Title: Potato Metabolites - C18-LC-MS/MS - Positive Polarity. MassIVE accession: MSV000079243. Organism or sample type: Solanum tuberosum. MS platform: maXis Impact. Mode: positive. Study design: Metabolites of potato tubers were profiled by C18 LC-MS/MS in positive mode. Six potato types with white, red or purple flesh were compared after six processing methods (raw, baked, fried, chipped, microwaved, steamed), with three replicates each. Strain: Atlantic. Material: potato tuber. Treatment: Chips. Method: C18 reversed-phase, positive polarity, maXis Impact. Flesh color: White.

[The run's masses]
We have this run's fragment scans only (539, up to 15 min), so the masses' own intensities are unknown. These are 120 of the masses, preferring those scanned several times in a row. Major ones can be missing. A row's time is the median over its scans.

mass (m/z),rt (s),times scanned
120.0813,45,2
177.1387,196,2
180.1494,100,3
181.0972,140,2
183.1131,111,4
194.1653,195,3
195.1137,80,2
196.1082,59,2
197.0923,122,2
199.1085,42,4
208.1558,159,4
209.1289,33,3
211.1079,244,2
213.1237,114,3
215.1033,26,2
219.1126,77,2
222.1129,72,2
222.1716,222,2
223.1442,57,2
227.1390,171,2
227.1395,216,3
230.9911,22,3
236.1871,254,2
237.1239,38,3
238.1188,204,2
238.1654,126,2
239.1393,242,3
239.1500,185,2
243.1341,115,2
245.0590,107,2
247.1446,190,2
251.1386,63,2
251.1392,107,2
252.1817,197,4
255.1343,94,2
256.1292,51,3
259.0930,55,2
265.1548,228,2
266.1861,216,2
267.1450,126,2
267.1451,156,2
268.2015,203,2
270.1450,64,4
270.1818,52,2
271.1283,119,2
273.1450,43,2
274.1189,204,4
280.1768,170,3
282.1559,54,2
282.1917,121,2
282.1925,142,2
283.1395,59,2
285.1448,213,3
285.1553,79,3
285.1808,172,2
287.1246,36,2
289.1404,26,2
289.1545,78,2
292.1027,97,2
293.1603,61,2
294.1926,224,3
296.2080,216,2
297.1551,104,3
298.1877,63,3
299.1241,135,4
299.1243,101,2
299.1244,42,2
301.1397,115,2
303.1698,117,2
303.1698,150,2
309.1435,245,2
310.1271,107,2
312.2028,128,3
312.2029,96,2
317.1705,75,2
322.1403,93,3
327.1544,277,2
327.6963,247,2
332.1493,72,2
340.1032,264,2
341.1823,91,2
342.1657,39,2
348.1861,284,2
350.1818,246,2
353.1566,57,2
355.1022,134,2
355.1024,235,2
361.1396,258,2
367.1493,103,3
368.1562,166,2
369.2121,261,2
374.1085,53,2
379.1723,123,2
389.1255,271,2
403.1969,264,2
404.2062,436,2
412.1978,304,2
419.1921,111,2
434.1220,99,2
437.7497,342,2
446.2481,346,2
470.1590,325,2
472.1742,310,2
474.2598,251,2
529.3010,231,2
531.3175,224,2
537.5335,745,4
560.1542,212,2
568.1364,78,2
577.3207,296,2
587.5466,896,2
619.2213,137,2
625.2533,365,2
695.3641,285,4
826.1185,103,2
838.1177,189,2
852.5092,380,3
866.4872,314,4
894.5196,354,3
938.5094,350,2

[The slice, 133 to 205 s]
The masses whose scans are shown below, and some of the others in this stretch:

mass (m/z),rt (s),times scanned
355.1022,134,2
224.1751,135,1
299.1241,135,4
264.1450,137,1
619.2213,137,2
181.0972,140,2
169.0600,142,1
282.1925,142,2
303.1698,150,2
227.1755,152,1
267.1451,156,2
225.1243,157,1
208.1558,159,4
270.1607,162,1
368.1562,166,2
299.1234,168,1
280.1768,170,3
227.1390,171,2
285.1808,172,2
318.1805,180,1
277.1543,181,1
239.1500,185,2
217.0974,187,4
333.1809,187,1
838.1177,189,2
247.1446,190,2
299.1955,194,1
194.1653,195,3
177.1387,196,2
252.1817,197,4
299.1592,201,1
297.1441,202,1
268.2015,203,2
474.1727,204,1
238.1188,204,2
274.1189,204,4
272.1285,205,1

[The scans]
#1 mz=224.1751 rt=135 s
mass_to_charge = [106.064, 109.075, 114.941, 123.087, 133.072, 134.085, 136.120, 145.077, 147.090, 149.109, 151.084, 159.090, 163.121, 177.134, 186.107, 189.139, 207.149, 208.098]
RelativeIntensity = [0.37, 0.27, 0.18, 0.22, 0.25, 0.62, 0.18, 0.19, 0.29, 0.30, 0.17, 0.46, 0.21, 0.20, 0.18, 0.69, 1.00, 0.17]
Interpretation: Neutral losses: NH3 to 207.149. No confident formula. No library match.

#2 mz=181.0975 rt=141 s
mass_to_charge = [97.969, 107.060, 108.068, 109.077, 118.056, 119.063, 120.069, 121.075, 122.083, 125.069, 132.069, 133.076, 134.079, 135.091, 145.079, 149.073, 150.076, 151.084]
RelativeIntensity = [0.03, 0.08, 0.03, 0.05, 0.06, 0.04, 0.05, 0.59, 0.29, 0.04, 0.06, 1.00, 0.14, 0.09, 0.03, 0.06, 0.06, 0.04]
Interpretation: Peaks explained: 135.091 C8H11N2+, 133.076 C8H9N2+, 121.075 C7H9N2+, 107.060 C6H7N2+. Ion formula C9H13N2O2+; adduct and structure open. (p = 1.00)

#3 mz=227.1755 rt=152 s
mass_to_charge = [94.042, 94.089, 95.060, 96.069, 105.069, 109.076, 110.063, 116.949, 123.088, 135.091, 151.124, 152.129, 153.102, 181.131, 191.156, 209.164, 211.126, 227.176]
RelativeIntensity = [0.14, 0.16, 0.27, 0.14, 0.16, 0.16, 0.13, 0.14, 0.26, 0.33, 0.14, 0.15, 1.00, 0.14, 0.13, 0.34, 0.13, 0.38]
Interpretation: Fragments: 209.164 C12H21N2O+, 153.102 C8H13N2O+, 151.124 C9H15N2+, 109.076 C6H9N2+, 105.069 C8H9+, 95.060 C5H7N2+. Likely formula C12H22N2O2 ([M+H]+, ion C12H23N2O2+).

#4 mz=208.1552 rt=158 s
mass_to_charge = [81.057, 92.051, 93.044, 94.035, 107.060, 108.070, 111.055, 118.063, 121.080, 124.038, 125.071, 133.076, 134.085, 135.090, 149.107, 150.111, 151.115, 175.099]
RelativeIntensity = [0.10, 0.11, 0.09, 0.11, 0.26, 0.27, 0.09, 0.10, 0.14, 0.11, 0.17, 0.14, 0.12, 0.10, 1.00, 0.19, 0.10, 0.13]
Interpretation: Likely formula C10H17N5 ([M+H]+, ion C10H18N5+). A better scan would help confirm this. (p = 0.84)

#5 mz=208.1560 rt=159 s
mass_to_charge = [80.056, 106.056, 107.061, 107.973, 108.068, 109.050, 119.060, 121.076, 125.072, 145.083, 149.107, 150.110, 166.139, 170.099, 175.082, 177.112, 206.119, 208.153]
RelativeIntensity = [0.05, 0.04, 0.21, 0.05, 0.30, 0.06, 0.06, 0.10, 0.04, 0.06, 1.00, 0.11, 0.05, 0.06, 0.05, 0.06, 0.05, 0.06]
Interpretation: Likely formula C10H17N5 ([M+H]+, ion C10H18N5+). A better scan would help confirm this. (p = 0.84)

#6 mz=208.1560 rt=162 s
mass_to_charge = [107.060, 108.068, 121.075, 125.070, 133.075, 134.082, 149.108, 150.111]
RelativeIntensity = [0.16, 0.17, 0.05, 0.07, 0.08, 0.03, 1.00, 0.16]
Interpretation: Assigned product ions: 149.108 C9H13N2+, 133.075 C8H9N2+, 107.060 C6H7N2+. Likely formula C10H17N5 ([M+H]+, ion C10H18N5+). (p = 0.91)

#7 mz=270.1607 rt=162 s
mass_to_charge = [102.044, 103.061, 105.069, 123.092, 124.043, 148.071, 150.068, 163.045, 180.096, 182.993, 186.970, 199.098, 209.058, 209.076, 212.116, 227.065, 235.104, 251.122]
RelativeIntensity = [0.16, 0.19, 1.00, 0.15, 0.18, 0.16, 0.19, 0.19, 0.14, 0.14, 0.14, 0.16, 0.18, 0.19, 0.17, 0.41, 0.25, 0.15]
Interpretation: By mass alone: 123.092 C7H11N2+. No confident formula. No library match.

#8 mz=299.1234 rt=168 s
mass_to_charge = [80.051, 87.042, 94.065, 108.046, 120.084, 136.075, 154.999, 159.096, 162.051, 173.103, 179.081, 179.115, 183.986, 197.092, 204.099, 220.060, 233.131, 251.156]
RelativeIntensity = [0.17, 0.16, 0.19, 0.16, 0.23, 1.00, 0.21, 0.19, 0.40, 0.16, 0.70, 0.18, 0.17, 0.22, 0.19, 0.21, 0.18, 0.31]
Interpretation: Tentative composition C13H19N2O6+. A better scan would help confirm this. (p = 0.65)

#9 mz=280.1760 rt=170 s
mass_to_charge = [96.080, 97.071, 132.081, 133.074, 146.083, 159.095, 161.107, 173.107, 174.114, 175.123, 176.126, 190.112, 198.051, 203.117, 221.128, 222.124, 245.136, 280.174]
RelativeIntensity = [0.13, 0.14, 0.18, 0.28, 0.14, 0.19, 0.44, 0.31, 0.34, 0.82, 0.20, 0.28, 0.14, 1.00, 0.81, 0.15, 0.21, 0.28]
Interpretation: No confident formula. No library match.

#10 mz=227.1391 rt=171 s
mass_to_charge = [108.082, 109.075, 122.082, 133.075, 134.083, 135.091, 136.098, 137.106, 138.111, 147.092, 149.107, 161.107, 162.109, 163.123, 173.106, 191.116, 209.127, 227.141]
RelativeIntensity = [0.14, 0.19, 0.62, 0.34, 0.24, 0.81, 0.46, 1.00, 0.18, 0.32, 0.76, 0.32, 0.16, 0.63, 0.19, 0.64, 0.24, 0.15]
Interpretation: Likely formula C11H18N2O3 ([M+H]+, ion C11H19N2O3+). (p = 0.97)

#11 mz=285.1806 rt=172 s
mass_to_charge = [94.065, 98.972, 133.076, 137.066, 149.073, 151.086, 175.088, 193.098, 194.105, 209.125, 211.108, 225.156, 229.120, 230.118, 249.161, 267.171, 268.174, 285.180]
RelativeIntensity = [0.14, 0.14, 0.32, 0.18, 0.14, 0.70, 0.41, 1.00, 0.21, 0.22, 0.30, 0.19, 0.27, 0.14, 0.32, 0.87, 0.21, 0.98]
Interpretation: Neutral losses: H2O to 267.171, 2 H2O to 249.161. Assigned ions: 267.171 C14H23N2O3+, 151.086 C8H11N2O+. Tentative composition C14H25N2O4+.

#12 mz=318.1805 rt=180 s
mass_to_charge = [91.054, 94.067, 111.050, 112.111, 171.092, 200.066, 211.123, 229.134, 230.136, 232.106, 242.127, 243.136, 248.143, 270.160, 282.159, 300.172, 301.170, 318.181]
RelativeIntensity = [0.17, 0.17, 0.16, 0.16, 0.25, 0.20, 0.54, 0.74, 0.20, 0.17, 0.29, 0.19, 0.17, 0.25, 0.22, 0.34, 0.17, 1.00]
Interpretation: Fragment formulas: 300.172 C17H22N3O2+, 270.160 C16H20N3O+, 242.127 C14H16N3O+, 229.134 C14H17N2O+, 211.123 C14H15N2+, 171.092 C11H11N2+. Ion C17H24N3O3+; neutral C17H23N3O3, RDBE 8; structure open.

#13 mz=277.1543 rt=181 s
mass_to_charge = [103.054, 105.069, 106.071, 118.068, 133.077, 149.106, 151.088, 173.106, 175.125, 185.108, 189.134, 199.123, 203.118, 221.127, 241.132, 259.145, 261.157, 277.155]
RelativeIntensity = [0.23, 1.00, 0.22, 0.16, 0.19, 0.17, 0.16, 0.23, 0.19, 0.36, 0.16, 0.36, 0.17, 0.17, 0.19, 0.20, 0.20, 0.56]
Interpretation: Neutral losses: H2O to 259.145, 2 H2O to 241.132. Assigned product ions: 259.145 C15H19N2O2+, 199.123 C13H15N2+, 185.108 C12H13N2+, 133.077 C8H9N2+, 105.069 C8H9+, 103.054 C8H7+. Tentative composition C15H21N2O3+. (p = 0.63)

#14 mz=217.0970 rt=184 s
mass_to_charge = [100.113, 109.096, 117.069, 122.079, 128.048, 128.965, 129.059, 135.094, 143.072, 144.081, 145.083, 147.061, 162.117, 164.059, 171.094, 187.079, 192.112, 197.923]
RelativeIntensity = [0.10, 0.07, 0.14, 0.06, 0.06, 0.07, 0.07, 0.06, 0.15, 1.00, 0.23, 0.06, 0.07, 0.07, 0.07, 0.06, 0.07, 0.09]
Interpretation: Fragments: 144.081 C10H10N+, 117.069 C9H9+. Likely formula C12H12N2O2 ([M+H]+, ion C12H13N2O2+). (p = 0.95)

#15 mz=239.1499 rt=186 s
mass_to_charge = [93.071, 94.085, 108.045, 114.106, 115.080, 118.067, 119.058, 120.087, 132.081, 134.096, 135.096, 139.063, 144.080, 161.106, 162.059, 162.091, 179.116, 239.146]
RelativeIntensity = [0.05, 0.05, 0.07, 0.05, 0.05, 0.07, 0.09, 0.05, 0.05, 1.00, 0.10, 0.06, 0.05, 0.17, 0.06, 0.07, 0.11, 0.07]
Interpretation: Fragment formulas: 161.106 C10H13N2+, 134.096 C9H12N+, 108.045 C6H6NO+. Tentative composition C11H19N4O2+. (p = 0.60)

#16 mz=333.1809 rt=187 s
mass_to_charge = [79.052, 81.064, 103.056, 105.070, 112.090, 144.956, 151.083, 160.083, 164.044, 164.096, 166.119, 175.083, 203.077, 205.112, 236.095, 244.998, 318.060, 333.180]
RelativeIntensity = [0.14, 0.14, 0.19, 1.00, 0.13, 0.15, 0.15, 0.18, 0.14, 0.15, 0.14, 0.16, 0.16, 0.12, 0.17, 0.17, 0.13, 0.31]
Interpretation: Tentative composition C18H25N2O4+.

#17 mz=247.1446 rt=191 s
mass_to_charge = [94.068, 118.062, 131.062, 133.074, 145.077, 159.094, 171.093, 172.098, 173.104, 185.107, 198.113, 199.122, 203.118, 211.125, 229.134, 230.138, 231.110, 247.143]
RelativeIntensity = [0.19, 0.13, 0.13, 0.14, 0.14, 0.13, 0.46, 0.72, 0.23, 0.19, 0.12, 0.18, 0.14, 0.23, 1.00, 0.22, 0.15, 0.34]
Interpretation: Neutral losses: H2O to 229.134, 2 H2O to 211.125. Tentative composition C14H19N2O2+. A better scan would help confirm this. (p = 0.82)

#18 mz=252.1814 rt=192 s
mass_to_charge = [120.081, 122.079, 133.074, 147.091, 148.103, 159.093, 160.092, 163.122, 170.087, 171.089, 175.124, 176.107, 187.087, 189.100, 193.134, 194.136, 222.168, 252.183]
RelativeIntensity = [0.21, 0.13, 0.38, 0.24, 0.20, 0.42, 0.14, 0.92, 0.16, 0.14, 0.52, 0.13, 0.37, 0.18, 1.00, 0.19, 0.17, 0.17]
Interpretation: Likely formula C12H21N5O ([M+H]+, ion C12H22N5O+). A better scan would help confirm this. (p = 0.85)

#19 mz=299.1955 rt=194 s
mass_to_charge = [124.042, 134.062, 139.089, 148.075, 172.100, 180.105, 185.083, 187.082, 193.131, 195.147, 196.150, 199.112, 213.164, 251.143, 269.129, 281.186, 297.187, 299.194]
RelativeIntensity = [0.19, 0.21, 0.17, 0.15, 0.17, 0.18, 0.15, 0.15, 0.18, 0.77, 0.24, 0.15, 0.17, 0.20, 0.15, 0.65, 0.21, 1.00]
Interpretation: Neutral losses: H2O to 281.186. No confident formula. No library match.

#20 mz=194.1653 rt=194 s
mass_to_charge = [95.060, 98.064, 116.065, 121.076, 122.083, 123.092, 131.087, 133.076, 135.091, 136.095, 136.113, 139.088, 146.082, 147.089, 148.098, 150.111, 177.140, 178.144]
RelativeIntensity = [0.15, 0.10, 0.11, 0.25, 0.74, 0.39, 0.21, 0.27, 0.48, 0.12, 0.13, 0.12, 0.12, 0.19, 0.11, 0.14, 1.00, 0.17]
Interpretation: Neutral losses: C3H9N to 135.091. Assigned ions: 135.091 C8H11N2+, 123.092 C7H11N2+, 121.076 C7H9N2+. Likely formula C11H19N3 ([M+H]+, ion C11H20N3+).

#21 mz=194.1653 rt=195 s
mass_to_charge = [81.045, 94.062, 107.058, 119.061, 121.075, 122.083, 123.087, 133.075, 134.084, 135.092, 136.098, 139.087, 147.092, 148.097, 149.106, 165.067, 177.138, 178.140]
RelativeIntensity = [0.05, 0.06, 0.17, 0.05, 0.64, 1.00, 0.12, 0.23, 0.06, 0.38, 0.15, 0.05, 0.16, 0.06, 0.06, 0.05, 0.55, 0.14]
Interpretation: Assigned product ions: 177.138 C11H17N2+, 121.075 C7H9N2+. Likely formula C11H19N3 ([M+H]+, ion C11H20N3+). (p = 0.96)

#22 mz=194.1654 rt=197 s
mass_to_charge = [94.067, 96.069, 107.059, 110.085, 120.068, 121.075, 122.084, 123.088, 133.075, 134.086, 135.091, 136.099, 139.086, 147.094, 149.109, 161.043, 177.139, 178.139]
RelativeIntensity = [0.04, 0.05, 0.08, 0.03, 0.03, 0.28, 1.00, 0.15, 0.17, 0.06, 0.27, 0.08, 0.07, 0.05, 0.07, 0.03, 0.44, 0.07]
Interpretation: Likely formula C11H19N3 ([M+H]+, ion C11H20N3+). (p = 0.97)

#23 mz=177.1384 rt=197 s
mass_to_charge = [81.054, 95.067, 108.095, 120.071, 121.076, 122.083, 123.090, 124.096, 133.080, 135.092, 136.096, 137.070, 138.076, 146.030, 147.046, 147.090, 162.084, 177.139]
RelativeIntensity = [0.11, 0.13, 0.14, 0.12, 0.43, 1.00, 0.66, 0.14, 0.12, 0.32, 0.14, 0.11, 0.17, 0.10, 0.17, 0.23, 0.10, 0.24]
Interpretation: Comes out with scan 20, and the two masses fit one molecule, C11H19N3, as [M+H]+ there and [M+H-NH3]+ here. So this ion is probably C11H17N2+.

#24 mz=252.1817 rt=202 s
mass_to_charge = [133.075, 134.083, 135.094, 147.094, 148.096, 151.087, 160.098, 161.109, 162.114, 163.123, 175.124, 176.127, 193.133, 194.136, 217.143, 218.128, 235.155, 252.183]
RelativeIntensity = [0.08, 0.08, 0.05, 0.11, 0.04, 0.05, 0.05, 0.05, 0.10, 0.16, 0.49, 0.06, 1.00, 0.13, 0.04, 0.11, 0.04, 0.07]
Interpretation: Assigned product ions: 193.133 C11H17N2O+, 175.124 C11H15N2+, 163.123 C10H15N2+. Likely formula C12H21N5O ([M+H]+, ion C12H22N5O+). (p = 0.91)

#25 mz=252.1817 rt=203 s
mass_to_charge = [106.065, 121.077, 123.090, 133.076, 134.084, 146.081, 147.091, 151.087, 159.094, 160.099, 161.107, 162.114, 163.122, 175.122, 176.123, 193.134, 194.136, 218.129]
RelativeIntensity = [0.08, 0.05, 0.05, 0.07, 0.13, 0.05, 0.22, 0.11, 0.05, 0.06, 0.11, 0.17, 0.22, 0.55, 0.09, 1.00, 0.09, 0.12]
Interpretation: Fragment formulas: 193.134 C11H17N2O+, 175.122 C11H15N2+, 163.122 C10H15N2+, 147.091 C9H11N2+. Likely formula C12H21N5O ([M+H]+, ion C12H22N5O+). (p = 0.90)

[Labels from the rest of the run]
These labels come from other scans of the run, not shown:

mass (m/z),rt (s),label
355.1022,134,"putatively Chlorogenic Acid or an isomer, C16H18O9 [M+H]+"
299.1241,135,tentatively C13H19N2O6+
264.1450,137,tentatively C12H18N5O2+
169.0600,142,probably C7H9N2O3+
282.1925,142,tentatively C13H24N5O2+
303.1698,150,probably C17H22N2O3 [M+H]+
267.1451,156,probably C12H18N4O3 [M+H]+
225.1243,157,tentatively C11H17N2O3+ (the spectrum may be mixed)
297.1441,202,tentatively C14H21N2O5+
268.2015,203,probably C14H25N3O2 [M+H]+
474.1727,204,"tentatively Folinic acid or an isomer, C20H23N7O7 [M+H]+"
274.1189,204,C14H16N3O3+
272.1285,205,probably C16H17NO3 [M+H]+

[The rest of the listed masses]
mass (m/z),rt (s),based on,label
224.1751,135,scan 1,unknown
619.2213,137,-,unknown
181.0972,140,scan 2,C9H13N2O2+
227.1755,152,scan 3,probably C12H22N2O2 [M+H]+
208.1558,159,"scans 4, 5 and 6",probably C10H17N5 [M+H]+
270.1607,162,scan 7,unknown
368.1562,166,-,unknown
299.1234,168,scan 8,tentatively C13H19N2O6+
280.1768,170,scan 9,unknown
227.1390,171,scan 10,probably C11H18N2O3 [M+H]+
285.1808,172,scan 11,tentatively C14H25N2O4+
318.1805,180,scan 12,C17H24N3O3+
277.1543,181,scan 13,tentatively C15H21N2O3+
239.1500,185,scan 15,tentatively C11H19N4O2+
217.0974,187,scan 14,probably C12H12N2O2 [M+H]+
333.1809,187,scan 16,tentatively C18H25N2O4+
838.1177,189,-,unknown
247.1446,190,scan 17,tentatively C14H19N2O2+
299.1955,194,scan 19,unknown
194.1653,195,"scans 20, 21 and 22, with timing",probably [M+NH4]+ of the molecule that gives 177.1387 (C11H16N2)
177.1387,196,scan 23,probably C11H16N2 [M+H]+
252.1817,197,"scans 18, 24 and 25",probably C12H21N5O [M+H]+
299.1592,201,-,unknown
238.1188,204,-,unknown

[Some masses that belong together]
- At 196 s, 2 masses probably come from one molecule, C11H16N2: 177.1387 [M+H]+ and 194.1653 [M+NH4]+.